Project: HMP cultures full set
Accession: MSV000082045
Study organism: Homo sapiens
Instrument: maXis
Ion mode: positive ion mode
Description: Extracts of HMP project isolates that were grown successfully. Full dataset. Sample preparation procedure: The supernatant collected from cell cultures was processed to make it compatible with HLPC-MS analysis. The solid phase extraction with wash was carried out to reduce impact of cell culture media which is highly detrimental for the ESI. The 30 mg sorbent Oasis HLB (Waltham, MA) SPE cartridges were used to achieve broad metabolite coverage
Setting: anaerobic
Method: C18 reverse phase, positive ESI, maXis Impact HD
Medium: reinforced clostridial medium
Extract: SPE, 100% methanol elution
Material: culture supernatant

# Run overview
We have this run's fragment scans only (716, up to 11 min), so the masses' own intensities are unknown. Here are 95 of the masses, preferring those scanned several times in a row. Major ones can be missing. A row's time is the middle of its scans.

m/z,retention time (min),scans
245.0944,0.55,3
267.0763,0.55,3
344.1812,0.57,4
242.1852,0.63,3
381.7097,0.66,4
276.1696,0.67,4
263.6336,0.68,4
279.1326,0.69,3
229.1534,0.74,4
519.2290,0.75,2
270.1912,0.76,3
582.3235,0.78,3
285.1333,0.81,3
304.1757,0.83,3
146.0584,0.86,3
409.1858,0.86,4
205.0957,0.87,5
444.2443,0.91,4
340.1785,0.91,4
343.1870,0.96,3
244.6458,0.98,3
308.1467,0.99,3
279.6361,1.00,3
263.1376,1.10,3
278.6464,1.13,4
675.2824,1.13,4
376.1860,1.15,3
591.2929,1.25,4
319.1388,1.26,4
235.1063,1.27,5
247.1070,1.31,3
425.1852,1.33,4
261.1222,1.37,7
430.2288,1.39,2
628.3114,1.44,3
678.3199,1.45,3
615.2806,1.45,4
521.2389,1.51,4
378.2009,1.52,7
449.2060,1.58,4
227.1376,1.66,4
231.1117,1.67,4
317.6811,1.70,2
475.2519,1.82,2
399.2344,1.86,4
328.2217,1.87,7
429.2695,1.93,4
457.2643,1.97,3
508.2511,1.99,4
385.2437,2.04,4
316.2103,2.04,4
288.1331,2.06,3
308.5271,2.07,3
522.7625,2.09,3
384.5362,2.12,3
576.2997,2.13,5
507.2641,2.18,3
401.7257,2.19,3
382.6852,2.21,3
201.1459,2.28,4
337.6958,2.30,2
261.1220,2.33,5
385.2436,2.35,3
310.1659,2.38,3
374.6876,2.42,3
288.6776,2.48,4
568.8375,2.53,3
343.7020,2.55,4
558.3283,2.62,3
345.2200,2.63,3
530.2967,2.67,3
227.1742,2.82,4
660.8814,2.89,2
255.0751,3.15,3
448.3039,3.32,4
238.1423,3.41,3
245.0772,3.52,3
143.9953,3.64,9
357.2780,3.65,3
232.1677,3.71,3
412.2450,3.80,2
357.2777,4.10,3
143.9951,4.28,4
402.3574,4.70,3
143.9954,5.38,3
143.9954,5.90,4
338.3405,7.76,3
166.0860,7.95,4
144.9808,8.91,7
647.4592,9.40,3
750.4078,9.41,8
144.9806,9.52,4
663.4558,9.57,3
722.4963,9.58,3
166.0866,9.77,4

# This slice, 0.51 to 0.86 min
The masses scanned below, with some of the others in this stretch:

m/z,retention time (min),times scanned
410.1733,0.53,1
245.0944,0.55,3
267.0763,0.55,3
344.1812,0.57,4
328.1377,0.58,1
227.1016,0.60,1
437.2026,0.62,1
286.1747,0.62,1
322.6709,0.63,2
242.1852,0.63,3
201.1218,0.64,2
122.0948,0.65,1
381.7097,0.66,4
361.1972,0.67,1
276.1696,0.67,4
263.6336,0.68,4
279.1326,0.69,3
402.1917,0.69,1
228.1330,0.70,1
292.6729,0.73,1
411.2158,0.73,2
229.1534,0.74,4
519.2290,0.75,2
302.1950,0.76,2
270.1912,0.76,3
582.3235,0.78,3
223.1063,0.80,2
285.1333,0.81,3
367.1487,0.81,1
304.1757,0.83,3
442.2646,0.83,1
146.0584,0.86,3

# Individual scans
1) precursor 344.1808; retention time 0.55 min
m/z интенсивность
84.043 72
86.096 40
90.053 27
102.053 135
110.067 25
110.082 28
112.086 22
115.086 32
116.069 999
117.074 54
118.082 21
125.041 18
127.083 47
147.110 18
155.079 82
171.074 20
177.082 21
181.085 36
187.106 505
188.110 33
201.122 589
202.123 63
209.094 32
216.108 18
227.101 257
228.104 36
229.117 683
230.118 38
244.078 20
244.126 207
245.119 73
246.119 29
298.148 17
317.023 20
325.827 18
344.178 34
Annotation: Tentatively Val-Glu-Pro, CC(C)C(N)C(=O)NC(CCC(=O)O)C(=O)N1CCCC1C(=O)O or a related isomer (C15H25N3O6, [M+H]+). Likely class: Carboxylic acids and derivatives.
Peaks:
m/z 344.178 C15H26N3O6+ (precursor)
m/z 229.117 C10H17N2O4+
m/z 227.101 C10H15N2O4+
m/z 201.122 C9H17N2O3+
m/z 116.069 C5H10NO2+
m/z 86.096 C5H12N+

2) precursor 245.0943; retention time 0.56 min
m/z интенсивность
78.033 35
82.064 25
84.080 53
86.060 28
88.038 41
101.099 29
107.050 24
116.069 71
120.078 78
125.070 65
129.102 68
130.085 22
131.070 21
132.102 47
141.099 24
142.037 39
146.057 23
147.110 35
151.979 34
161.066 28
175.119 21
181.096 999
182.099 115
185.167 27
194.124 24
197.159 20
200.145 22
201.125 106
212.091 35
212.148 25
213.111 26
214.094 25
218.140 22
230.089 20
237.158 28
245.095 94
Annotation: Ion formula probably C10H17N2O3S+. This scan alone may not settle the call.
Peaks:
m/z 245.095 C10H17N2O3S+ (precursor)
m/z 181.096 C9H13N2O2+ loss of CH4OS
m/z 132.102 C6H14NO2+
m/z 129.102 C6H13N2O+
m/z 125.070 C6H9N2O+
m/z 116.069 C5H10NO2+
m/z 88.038 C3H6NO2+
m/z 84.080 C5H10N+
Chance of each structure for C10H16N2O3S [M+H]+:
14% Cyclo(L-Pro-OMet), C[S+]([O-])CCC1NC(=O)C2CCCN2C1=O
86% not listed

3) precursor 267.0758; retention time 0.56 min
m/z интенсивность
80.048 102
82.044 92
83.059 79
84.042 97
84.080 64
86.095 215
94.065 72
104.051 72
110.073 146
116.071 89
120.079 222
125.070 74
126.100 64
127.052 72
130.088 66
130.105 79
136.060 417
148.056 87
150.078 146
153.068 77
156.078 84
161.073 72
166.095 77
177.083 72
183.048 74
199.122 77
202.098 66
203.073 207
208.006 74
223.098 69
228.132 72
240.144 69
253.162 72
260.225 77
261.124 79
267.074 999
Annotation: Fragments with one fitting formula: 116.071 C5H10NO2+, 94.065 C6H8N+, 86.095 C5H12N+, 84.080 C5H10N+. No confident formula. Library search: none.

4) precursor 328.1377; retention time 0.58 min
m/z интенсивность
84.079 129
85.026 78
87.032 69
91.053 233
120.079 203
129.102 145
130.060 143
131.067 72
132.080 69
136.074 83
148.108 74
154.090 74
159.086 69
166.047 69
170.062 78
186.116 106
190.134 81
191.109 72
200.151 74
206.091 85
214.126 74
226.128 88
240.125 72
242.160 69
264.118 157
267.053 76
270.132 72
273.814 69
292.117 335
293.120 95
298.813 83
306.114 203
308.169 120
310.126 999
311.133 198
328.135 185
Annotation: C15H22NO7+; most likely C15H21NO7 as [M+H]+. No structure assigned. This scan alone may not settle the call.
Peaks:
m/z 328.135 C15H22NO7+ (precursor)
m/z 311.133 C15H21NO6+•
m/z 310.126 C15H20NO6+ loss of H2O
m/z 292.117 C15H18NO5+ loss of 2 H2O
m/z 270.132 C13H20NO5+ loss of C2H2O2
m/z 136.074 C8H10NO+
m/z 132.080 C9H10N+
m/z 120.079 C8H10N+
m/z 91.053 C7H7+

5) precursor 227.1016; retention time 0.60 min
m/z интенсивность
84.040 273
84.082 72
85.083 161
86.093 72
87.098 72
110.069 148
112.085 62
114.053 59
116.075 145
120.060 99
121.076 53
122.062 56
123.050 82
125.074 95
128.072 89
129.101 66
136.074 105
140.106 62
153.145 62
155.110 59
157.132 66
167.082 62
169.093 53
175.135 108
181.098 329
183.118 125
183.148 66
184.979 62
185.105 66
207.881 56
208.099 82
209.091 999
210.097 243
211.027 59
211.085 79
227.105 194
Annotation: Ion formula probably C10H15N2O4+. Possibly formed in the source.
Peaks:
m/z 209.091 C10H13N2O3+ loss of H2O
m/z 181.098 C9H13N2O2+ loss of CH2O2
m/z 167.082 C8H11N2O2+ loss of C2H4O2
m/z 140.106 C8H14NO+ loss of C2HNO3
m/z 129.101 C6H13N2O+ loss of C4H2O3
m/z 121.076 C7H9N2+
m/z 84.082 C5H10N+

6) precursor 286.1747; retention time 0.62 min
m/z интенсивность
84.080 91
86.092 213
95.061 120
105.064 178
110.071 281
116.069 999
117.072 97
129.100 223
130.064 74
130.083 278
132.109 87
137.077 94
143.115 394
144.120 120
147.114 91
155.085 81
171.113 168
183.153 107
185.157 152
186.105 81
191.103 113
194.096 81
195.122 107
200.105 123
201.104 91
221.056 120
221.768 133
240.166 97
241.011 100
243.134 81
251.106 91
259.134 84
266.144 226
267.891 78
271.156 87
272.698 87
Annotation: C13H24N3O4+; most likely C13H23N3O4 as [M+H]+. No structure assigned. Some main peaks are unassigned, so the spectrum may be mixed.

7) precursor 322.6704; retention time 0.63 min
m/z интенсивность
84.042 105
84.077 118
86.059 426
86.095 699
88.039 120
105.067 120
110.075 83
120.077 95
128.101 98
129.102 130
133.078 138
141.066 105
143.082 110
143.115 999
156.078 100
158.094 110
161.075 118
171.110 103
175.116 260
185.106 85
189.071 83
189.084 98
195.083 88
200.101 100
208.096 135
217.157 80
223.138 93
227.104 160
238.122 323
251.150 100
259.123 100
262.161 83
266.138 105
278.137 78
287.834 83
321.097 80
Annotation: Fragments with one fitting formula: 88.039 C3H6NO2+, 86.059 C4H8NO+. No confident formula. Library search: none.

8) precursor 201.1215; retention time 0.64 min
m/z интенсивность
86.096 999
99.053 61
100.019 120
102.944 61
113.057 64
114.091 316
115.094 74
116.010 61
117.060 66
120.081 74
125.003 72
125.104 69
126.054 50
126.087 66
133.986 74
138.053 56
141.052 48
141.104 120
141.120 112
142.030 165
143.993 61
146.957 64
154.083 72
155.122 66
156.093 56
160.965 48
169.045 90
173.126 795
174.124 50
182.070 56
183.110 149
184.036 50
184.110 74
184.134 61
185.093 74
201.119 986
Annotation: Neutral losses: H2O to 183.110, CO to 173.126. Fragments with one fitting formula: 86.096 C5H12N+. No confident formula. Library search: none.

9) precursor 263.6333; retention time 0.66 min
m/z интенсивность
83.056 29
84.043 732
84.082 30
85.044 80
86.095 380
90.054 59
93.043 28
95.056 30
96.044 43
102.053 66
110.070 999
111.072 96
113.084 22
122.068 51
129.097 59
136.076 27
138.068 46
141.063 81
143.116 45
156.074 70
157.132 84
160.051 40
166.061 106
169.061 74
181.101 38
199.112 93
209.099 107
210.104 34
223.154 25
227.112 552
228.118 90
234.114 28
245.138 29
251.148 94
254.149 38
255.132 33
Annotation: No confident formula. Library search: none.

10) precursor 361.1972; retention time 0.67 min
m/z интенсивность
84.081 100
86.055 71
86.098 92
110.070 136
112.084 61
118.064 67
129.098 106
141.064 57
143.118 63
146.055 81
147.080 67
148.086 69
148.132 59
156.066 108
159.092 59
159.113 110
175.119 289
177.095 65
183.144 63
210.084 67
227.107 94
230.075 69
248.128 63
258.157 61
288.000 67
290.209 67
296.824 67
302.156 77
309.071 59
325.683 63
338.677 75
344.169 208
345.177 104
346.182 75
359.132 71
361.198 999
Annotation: Ion formula probably C17H25N6O3+.
Peaks:
m/z 361.198 C17H25N6O3+ (precursor)
m/z 345.177 C17H23N5O3+•
m/z 344.169 C17H22N5O3+ loss of NH3
m/z 258.157 C10H20N5O3+
m/z 248.128 C14H18NO3+
m/z 175.119 C6H15N4O2+
m/z 159.113 C7H15N2O2+
m/z 159.092 C10H11N2+
m/z 156.066 C7H10NO3+
m/z 148.132 C7H18NO2+
m/z 148.086 C8H10N3+
m/z 147.080 C10H11O+
m/z 146.055 C4H8N3O3+
m/z 143.118 C7H15N2O+
m/z 118.064 C8H8N+
m/z 110.070 C5H8N3+
m/z 84.081 C5H10N+
Chance of each structure for C17H24N6O3 [M+H]+:
38% tryptophylarginine, NC(N)=NCCCC(NC(=O)C(N)Cc1c[nH]c2ccccc12)C(=O)O
5% N=C(N)NCCCC(N)C(=O)NC(Cc1c[nH]c2ccccc12)C(=O)O
57% not listed

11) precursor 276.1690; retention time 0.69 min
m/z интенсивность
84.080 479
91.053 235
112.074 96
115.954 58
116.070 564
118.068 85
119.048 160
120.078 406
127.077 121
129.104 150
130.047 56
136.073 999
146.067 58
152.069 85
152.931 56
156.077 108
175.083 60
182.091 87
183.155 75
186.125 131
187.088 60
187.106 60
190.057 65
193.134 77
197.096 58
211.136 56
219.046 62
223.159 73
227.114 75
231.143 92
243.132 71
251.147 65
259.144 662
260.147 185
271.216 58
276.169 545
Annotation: The ion is C15H22N3O2+. Likely class: Carboxylic acids and derivatives.
Peaks:
m/z 276.169 C15H22N3O2+ (precursor)
m/z 259.144 C15H19N2O2+ loss of NH3
m/z 197.096 C14H13O+
m/z 193.134 C11H17N2O+ loss of C4H5NO
m/z 187.088 C11H11N2O+ loss of C4H11NO
m/z 182.091 C8H12N3O2+ loss of C7H10
m/z 156.077 C6H10N3O2+
m/z 152.069 C8H10NO2+
m/z 116.070 C5H10NO2+
m/z 112.074 C6H10NO+
m/z 91.053 C7H7+
m/z 84.080 C5H10N+
Chance of each structure for C15H21N3O2 [M+H]+:
22% 3-(4-aminobutyl)-6-benzylpiperazine-2,5-dione, NCCCCC1NC(=O)C(Cc2ccccc2)NC1=O
6% CC(C)C1(C)N=C(C(N)Cc2ccc(O)cc2)NC1=O
72% not listed

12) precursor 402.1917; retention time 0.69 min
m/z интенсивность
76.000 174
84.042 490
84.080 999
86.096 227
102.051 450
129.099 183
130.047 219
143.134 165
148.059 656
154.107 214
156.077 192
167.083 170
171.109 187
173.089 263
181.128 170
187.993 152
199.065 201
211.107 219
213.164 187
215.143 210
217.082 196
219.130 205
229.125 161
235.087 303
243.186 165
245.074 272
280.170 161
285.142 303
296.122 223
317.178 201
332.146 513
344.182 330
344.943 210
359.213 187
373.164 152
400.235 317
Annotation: Fragments with one fitting formula: 86.096 C5H12N+, 84.080 C5H10N+. No confident formula. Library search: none.

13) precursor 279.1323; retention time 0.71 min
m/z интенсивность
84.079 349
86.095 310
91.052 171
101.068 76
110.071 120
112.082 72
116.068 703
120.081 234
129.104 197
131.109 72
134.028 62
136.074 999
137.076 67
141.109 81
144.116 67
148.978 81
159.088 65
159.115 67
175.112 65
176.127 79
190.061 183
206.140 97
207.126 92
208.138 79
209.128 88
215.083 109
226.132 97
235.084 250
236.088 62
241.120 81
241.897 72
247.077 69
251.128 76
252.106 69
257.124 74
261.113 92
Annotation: Ion formula probably C14H19N2O4+.

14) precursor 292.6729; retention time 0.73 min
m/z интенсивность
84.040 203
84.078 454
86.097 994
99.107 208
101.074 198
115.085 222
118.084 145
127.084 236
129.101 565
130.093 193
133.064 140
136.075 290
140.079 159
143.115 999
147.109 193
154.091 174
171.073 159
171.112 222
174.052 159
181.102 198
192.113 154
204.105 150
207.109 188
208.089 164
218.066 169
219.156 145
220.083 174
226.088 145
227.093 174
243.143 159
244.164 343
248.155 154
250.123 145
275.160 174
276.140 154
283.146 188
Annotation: Fragments with one fitting formula: 86.097 C5H12N+. No confident formula. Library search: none.

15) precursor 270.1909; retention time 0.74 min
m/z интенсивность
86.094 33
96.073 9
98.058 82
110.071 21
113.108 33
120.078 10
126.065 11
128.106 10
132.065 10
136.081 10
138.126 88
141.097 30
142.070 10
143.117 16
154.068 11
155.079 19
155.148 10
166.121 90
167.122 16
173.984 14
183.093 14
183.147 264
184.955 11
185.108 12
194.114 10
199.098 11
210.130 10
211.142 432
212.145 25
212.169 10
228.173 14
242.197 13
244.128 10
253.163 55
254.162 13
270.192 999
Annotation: C12H24N5O2+; most likely C12H23N5O2 as [M+H]+. No structure assigned. Likely class: Carboxylic acids and derivatives.
Peaks:
m/z 270.192 C12H24N5O2+ (precursor)
m/z 253.163 C12H21N4O2+ loss of NH3
m/z 138.126 C9H16N+
m/z 113.108 C6H13N2+
m/z 110.071 C5H8N3+
Chance of each structure for C12H23N5O2 [M+H]+:
15% cyclo(L-Leu-Arg), CC(C)CC1NC(=O)C(CCCNC(=N)N)NC1=O
85% not listed

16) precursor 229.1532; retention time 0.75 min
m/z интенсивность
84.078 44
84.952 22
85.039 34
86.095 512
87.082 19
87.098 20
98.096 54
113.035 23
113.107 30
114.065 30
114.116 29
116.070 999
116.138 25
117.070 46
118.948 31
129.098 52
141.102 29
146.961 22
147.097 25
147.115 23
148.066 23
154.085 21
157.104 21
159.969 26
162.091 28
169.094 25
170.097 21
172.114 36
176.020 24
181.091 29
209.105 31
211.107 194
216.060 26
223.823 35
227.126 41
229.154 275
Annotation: C11H21N2O3+; most likely C11H20N2O3 as [M+H]+. No structure assigned. Likely class: Carboxylic acids and derivatives.
Peaks:
m/z 229.154 C11H21N2O3+ (precursor)
m/z 117.070 C9H9+
m/z 116.070 C5H10NO2+
m/z 98.096 C6H12N+
m/z 86.095 C5H12N+
Chance of each structure for C11H20N2O3 [M+H]+:
22% H-Ile-Pro-OH, CCC(C)C(N)C(=O)N1CCCC1C(=O)O
7% Leucylproline, CC(C)CC(N)C(=O)N1CCCC1C(=O)O
71% not listed

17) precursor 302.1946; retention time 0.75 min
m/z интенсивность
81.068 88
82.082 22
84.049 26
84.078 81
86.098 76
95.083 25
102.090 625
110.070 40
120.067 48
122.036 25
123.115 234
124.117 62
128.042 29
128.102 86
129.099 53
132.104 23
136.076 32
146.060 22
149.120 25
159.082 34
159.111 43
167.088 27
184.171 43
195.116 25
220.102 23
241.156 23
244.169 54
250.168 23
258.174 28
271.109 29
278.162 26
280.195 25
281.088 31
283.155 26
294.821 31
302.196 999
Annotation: Ion formula probably C15H28NO5+.
Peaks:
m/z 302.196 C15H28NO5+ (precursor)
m/z 136.076 C8H10NO+
m/z 102.090 C5H12NO+
Chance of each structure for C15H27NO5 [M+H]+:
12% CC1(C)CC(OC(=O)CCC(=O)O)CC(C)(C)N1CCO
88% not listed

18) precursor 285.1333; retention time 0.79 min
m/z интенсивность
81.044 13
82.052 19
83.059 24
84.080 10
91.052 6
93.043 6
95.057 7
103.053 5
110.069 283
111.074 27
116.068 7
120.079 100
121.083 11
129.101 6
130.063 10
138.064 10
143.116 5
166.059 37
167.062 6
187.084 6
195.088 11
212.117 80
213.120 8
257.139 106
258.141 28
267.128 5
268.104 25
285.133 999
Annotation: Ion formula probably C15H17N4O2+. This scan alone may not settle the call.

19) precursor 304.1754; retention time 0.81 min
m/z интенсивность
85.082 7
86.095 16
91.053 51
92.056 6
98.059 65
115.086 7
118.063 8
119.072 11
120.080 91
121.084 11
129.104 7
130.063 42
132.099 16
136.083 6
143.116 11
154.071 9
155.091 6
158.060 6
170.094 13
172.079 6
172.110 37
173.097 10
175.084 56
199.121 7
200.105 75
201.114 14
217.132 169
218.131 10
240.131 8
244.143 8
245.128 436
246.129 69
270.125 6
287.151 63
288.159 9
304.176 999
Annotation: [M+H]+ of C15H21N5O2; probably N=C(N)NCCCC1NC(=O)C(Cc2ccccc2)NC1=O or a near isomer. Likely class: Carboxylic acids and derivatives.
Peaks:
m/z 304.176 C15H22N5O2+ (precursor)
m/z 287.151 C15H19N4O2+ loss of NH3
m/z 245.128 C14H17N2O2+ loss of CH5N3
m/z 175.084 C8H9N5+•
m/z 120.080 C8H10N+
m/z 91.053 C7H7+

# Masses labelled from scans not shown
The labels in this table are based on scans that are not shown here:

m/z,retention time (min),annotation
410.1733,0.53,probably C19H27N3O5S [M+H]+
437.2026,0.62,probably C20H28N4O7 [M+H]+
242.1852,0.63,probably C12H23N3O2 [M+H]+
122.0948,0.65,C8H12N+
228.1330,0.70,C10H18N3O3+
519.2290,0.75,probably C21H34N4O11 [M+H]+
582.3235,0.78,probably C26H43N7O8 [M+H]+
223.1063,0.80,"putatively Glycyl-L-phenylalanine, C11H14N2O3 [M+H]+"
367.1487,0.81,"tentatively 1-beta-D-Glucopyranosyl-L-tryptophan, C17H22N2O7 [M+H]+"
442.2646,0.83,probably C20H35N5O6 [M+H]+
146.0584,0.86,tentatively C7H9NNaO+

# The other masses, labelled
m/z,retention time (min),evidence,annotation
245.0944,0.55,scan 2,tentatively C10H17N2O3S+
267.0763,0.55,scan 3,no label
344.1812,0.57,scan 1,"tentatively Val-Glu-Pro or an isomer, C15H25N3O6 [M+H]+"
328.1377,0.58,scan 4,probably C15H21NO7 [M+H]+
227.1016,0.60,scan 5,tentatively C10H15N2O4+
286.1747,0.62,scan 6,probably C13H23N3O4 [M+H]+ (the spectrum may be mixed)
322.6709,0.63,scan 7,no label
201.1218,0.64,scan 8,no label
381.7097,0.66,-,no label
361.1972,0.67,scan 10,tentatively C17H25N6O3+
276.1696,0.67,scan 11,C15H22N3O2+
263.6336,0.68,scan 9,no label
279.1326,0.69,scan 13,tentatively C14H19N2O4+
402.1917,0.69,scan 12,no label
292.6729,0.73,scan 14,no label
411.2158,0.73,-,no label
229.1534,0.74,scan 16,probably C11H20N2O3 [M+H]+
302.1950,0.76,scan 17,tentatively C15H28NO5+
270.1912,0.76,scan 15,probably C12H23N5O2 [M+H]+
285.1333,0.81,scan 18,tentatively C15H17N4O2+
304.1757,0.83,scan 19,"likely N=C(N)NCCCC1NC(=O)C(Cc2ccccc2)NC1=O or an isomer, C15H21N5O2 [M+H]+"